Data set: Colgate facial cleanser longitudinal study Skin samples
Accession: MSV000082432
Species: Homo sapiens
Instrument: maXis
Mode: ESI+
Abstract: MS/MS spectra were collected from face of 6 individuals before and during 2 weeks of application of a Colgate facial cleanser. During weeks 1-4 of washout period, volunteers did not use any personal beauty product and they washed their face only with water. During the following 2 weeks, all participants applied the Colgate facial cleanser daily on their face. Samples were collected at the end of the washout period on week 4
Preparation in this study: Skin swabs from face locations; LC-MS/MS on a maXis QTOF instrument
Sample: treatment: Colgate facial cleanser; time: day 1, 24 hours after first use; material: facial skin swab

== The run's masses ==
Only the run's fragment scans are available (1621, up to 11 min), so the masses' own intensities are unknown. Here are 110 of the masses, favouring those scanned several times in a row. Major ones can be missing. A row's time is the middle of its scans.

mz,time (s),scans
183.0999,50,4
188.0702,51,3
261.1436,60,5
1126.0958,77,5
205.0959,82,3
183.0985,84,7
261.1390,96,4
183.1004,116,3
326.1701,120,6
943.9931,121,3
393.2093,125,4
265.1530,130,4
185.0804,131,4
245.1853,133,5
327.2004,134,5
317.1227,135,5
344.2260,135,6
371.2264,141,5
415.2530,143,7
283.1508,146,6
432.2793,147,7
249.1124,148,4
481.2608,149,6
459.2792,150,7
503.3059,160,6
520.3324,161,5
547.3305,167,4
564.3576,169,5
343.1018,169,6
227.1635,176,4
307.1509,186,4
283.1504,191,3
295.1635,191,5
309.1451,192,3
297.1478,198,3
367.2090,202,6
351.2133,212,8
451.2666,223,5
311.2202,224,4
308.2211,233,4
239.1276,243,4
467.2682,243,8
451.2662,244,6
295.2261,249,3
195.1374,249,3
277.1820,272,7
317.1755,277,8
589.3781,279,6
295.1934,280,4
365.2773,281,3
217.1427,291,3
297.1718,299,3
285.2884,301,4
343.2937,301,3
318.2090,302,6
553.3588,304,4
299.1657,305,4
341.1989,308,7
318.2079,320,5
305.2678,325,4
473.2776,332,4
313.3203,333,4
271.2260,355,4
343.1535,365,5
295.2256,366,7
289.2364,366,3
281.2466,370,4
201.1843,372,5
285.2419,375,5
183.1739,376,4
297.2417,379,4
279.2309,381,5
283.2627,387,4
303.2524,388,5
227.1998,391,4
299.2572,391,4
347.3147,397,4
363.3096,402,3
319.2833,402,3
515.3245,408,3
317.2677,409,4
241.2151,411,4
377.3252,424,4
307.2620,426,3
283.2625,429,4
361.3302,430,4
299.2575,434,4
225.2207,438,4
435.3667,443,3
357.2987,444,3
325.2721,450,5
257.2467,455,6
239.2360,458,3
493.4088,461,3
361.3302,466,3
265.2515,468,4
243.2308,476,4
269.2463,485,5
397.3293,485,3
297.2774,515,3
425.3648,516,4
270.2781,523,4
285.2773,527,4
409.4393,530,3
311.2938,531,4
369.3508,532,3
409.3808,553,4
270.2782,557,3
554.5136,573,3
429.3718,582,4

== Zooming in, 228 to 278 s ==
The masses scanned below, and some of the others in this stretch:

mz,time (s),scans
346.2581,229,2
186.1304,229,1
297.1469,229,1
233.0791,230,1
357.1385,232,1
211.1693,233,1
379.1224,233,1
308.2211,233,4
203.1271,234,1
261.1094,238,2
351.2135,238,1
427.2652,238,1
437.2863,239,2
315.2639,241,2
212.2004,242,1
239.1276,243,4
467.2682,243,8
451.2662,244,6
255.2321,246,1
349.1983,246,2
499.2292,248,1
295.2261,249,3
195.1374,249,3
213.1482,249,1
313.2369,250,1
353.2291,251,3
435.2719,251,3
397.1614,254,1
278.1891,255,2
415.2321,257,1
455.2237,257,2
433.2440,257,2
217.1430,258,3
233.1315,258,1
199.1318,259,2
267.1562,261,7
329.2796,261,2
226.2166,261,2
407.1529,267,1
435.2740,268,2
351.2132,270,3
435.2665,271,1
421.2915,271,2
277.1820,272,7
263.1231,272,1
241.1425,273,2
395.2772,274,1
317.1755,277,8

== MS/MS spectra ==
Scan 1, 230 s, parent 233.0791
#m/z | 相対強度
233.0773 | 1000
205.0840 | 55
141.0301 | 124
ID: Ion formula probably C11H14NaO4+. This scan alone may not settle the call. (p = 0.88).
Peak assignments: 141.0301 C8H6NaO+ (C3H8O3 lost); 205.0840 C10H14NaO3+ (CO lost); 233.0773 C11H14NaO4+ precursor
Possible structures for C11H14O4 [M+Na]+ (probability): 22% Terrestric acid, CCC1CCC(=C2C(=O)OC(C)C2=O)O1; 4% 2-(2-phenylmethoxyethoxy)acetic acid, O=C(O)COCCOCc1ccccc1; 74% not listed

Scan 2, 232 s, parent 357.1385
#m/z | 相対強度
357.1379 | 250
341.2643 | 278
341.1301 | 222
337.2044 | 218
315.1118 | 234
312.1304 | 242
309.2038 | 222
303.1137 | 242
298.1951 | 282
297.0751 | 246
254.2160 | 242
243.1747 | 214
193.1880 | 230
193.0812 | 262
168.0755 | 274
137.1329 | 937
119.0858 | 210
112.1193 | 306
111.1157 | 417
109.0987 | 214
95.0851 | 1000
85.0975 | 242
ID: Low-mass fragments fit 137.1329 C10H17+, 119.0858 C9H11+, 111.1157 C8H15+, 95.0851 C7H11+. No formula scored well. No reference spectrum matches.

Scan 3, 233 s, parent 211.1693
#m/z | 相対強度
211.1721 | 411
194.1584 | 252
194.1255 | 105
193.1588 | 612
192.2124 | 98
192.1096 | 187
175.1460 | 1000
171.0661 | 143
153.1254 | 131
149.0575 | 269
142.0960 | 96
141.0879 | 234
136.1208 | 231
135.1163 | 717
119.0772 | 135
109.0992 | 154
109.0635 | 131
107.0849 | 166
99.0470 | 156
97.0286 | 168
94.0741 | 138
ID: Ion C13H23O2+, likely [M+H]+ of C13H22O2; structure open.

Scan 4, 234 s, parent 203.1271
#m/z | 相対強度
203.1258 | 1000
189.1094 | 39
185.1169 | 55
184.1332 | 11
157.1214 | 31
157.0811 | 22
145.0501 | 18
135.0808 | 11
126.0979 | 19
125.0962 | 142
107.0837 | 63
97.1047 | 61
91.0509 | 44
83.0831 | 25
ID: Composition C10H19O4+; not identified further. This scan alone may not settle the call.

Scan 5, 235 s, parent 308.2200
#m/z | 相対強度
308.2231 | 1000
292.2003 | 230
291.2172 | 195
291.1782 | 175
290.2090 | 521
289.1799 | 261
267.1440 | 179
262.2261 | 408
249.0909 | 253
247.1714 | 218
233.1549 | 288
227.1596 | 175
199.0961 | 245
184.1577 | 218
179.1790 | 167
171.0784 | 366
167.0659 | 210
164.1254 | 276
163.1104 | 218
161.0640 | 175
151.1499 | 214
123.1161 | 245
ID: Ion formula probably C18H30NO3+. This scan alone may not settle the call. Some main peaks are unassigned, so the spectrum may be mixed.

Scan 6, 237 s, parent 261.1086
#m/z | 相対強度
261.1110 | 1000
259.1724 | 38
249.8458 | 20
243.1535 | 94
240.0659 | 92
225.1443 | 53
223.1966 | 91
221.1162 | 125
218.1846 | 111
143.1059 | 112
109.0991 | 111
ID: Ion formula probably C13H18NaO4+. This scan alone may not settle the call.

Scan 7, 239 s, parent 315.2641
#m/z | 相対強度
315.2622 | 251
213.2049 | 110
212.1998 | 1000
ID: Tentatively 2-[3-(decanoylamino)propyl-dimethylazaniumyl]acetate, CCCCCCCCCC(=O)NCCC[N+](C)(C)CC(=O)[O-] (C17H34N2O3, [M+H]+). (p = 0.68).
Peak assignments: 212.1998 C13H26NO+ (C4H9NO2 lost); 315.2622 C17H35N2O3+ precursor
Possible structures for C17H34N2O3 [M+H]+ (probability): 68% 2-[3-(decanoylamino)propyl-dimethylazaniumyl]acetate, CCCCCCCCCC(=O)NCCC[N+](C)(C)CC(=O)[O-]; 32% not listed

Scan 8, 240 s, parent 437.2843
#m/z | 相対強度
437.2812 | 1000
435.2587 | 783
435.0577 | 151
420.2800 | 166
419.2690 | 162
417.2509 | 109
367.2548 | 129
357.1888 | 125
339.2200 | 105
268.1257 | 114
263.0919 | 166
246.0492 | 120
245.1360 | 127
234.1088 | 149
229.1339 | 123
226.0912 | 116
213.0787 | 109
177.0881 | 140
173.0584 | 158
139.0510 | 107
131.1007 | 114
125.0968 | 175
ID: Low-mass fragments fit 125.0968 C8H13O+. No formula scored well. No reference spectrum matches.

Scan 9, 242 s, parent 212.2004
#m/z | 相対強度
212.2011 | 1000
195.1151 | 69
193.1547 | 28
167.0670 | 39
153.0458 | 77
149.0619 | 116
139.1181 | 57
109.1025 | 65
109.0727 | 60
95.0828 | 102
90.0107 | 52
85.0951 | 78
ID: Ion formula probably C13H26NO+.

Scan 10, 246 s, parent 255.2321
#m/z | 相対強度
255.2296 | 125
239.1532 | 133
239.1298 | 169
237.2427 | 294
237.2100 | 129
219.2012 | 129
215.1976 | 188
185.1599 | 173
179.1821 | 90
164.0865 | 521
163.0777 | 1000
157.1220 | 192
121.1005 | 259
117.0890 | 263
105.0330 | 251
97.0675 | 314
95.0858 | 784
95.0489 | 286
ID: Composition C16H31O2+; not identified further. This scan alone may not settle the call. Some main peaks are unassigned, so the spectrum may be mixed.

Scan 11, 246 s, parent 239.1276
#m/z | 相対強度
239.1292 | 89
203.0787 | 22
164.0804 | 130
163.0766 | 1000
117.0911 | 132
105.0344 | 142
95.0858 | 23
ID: Ion formula probably C13H19O4+. This scan alone may not settle the call.

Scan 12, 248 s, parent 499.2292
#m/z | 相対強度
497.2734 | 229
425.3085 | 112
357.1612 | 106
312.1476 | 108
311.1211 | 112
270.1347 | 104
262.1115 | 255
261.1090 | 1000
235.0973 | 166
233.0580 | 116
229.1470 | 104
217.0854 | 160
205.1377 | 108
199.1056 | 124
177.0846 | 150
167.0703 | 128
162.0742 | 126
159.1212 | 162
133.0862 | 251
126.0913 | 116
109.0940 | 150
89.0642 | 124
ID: Ion formula probably C26H36NaO8+. This scan alone may not settle the call.

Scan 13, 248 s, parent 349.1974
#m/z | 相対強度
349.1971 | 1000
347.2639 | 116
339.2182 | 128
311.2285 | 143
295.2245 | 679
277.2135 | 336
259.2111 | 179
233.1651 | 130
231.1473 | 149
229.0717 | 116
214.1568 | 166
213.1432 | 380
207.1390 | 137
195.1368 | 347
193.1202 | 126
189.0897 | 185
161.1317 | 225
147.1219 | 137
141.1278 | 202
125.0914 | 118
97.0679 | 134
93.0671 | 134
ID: Ion formula probably C20H29O5+. This scan alone may not settle the call.

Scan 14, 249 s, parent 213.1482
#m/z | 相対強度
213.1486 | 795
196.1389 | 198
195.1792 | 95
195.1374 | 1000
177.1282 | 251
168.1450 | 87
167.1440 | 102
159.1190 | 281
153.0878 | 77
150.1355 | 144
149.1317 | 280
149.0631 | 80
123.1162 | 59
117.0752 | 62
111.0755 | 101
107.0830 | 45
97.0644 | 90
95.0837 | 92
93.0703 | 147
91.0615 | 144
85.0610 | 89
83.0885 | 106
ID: Ion C12H21O3+, likely [M+H]+ of C12H20O3; structure open. This scan alone may not settle the call. (p = 0.73).
Peak assignments: 93.0703 C7H9+ (C5H12O3 lost); 97.0644 C6H9O+ (C6H12O2 lost); 123.1162 C9H15+ (C3H6O3 lost); 149.1317 C11H17+ (CH2O2 + H2O lost); 167.1440 C11H19O+ (CH2O2 lost); 177.1282 C12H17O+ (2 H2O lost); 195.1374 C12H19O2+ (H2O lost); 213.1486 C12H21O3+ precursor

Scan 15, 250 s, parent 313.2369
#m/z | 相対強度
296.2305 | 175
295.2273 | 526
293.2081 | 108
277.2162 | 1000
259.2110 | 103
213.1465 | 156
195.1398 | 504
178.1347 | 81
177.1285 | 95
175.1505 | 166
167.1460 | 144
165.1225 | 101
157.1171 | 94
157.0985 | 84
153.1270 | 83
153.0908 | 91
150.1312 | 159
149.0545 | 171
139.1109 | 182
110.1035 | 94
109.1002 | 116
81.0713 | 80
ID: Ion C18H33O4+, likely [M+H]+ of C18H32O4; structure open. (p = 0.82). Likely class: Fatty Acyls.
Peak assignments: 109.1002 C8H13+; 139.1109 C9H15O+ (C9H18O3 lost); 153.0908 C9H13O2+ (C9H20O2 lost); 153.1270 C10H17O+ (C8H16O3 lost); 213.1465 C12H21O3+ (C6H12O lost); 277.2162 C18H29O2+ (2 H2O lost); 295.2273 C18H31O3+ (H2O lost)

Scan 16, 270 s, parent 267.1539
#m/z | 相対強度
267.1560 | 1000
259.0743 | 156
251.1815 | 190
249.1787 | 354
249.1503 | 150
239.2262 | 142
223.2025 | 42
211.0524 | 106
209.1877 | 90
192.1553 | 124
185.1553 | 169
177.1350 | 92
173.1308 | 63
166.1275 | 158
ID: Ion formula probably C13H24NaO4+. This scan alone may not settle the call. Some main peaks are unassigned, so the spectrum may be mixed.

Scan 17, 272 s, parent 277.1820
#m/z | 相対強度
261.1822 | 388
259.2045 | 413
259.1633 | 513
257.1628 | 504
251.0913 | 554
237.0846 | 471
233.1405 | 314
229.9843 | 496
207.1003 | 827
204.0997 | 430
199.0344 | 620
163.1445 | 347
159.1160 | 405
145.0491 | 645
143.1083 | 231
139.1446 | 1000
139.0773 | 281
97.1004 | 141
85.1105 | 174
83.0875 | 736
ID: Ion formula probably C14H29O3S+. This scan alone may not settle the call. Some main peaks are unassigned, so the spectrum may be mixed.

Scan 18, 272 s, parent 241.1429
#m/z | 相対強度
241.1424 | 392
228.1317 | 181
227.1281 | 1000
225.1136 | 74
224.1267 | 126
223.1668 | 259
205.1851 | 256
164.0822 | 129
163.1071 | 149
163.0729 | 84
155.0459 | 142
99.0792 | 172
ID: Ion formula probably C13H21O4+. This scan alone may not settle the call. (p = 0.71).
Peak assignments: 99.0792 C6H11O+ (C7H10O3 lost); 225.1136 C12H17O4+ (CH4 lost); 227.1281 C12H19O4+ (CH2 lost); 241.1424 C13H21O4+ precursor
Possible structures for C13H20O4 [M+H]+ (probability): 7% CCCCCC1CC(O)=CC(=O)C1C(=O)OC; 3% methyl 7-(2,5-dioxocyclopentyl)heptanoate, COC(=O)CCCCCCC1C(=O)CCC1=O; 90% not listed

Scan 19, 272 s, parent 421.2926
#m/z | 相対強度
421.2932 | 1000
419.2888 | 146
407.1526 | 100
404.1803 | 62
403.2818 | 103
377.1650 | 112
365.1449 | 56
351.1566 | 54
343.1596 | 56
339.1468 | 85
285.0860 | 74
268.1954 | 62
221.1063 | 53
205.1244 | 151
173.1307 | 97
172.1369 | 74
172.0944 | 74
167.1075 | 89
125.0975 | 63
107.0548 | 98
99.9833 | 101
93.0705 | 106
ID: Losses from the precursor: H2O to 403.2818. Low-mass fragments fit 93.0705 C7H9+. No formula scored well. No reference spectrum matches.

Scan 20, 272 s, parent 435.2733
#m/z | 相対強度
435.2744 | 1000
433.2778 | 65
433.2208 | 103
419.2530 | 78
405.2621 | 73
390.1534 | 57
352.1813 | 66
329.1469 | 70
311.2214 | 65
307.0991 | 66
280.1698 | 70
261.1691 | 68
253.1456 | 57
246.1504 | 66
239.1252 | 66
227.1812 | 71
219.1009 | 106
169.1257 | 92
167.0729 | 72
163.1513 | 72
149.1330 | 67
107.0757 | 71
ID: Ion formula probably C25H39O6+. This scan alone may not settle the call.

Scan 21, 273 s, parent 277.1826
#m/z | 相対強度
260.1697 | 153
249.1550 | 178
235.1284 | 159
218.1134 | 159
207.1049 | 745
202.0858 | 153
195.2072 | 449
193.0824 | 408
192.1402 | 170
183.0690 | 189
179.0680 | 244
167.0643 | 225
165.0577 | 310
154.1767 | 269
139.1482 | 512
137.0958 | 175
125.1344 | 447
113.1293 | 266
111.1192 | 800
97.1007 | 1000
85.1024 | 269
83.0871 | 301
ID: Ion formula probably C14H29O3S+. Some main peaks are unassigned, so the spectrum may be mixed.

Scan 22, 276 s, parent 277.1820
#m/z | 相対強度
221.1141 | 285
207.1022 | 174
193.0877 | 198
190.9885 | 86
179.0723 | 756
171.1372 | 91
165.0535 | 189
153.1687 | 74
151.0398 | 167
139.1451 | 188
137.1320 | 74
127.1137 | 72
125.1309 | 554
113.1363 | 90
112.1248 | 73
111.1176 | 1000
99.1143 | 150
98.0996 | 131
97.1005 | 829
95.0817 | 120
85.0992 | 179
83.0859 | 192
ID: Ion C14H29O3S+, likely [M+H]+ of C14H28O3S; structure open. This scan alone may not settle the call. (p = 0.73).
Peak assignments: 83.0859 C6H11+ (C8H18O3S lost); 97.1005 C7H13+ (C7H16O3S lost); 111.1176 C8H15+ (C6H14O3S lost); 137.1320 C10H17+; 171.1372 C10H19O2+ (C4H10OS lost); 179.0723 C7H15O3S+ (C7H14 lost); 193.0877 C8H17O3S+ (C6H12 lost)
Possible structures (probability): 17% sodium-tetradecyl-sulfate, CCCCC(CC)CCC(CC(C)C)OS(=O)(=O)O as [M+H-H2O]+; 4% 4,4-bis(2-methylpropyl)cyclohexane-1-sulfonic acid, CC(C)CC1(CC(C)C)CCC(S(=O)(=O)O)CC1 as [M+H]+; 79% not listed

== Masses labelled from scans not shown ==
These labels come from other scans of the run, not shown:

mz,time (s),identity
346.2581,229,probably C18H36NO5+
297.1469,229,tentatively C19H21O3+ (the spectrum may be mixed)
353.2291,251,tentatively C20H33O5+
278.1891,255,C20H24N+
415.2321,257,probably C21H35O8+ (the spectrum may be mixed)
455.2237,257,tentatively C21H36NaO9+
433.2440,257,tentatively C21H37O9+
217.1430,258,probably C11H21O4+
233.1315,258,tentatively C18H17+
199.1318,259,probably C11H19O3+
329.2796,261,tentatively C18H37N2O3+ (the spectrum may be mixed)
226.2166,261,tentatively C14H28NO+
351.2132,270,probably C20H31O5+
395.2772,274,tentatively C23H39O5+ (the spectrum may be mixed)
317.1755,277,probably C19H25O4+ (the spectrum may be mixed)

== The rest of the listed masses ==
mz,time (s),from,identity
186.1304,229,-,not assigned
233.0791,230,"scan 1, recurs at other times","tentatively C11H14NaO4+ (perhaps background, or a peak's tail)"
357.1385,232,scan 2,not assigned
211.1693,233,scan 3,probably C13H22O2 [M+H]+
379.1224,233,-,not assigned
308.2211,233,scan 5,tentatively C18H30NO3+ (the spectrum may be mixed)
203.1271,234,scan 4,probably C10H19O4+
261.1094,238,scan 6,tentatively C13H18NaO4+
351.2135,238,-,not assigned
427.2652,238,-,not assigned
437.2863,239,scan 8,not assigned
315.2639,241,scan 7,"tentatively 2-[3-(decanoylamino)propyl-dimethylazaniumyl]acetate, C17H34N2O3 [M+H]+, usually a lab contaminant"
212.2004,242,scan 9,tentatively C13H26NO+
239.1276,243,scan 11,tentatively C13H19O4+
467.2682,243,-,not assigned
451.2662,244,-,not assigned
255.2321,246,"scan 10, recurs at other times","probably C16H31O2+ (the spectrum may be mixed) (perhaps background, or a peak's tail)"
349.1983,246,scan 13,tentatively C20H29O5+
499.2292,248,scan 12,tentatively C26H36NaO8+
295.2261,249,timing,probably [M+H-H2O]+ of the molecule that gives 313.2369 (C18H32O4)
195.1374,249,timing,probably [M+H-H2O]+ of the molecule that gives 213.1482 (C12H20O3)
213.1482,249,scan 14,probably C12H20O3 [M+H]+
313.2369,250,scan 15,probably C18H32O4 [M+H]+
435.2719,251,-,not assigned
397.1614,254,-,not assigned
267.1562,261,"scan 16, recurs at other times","tentatively C13H24NaO4+ (the spectrum may be mixed) (perhaps background, or a peak's tail)"
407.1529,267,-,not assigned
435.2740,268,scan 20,tentatively C25H39O6+
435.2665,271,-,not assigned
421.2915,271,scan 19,not assigned
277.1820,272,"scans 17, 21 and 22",probably C14H28O3S [M+H]+
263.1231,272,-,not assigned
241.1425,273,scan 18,tentatively C13H21O4+

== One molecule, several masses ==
- At 249 s, 2 masses probably come from one molecule, C12H20O3: 213.1482 [M+H]+ and 195.1374 [M+H-H2O]+.
- At 250 s, 2 masses probably come from one molecule, C18H32O4: 313.2369 [M+H]+ and 295.2261 [M+H-H2O]+.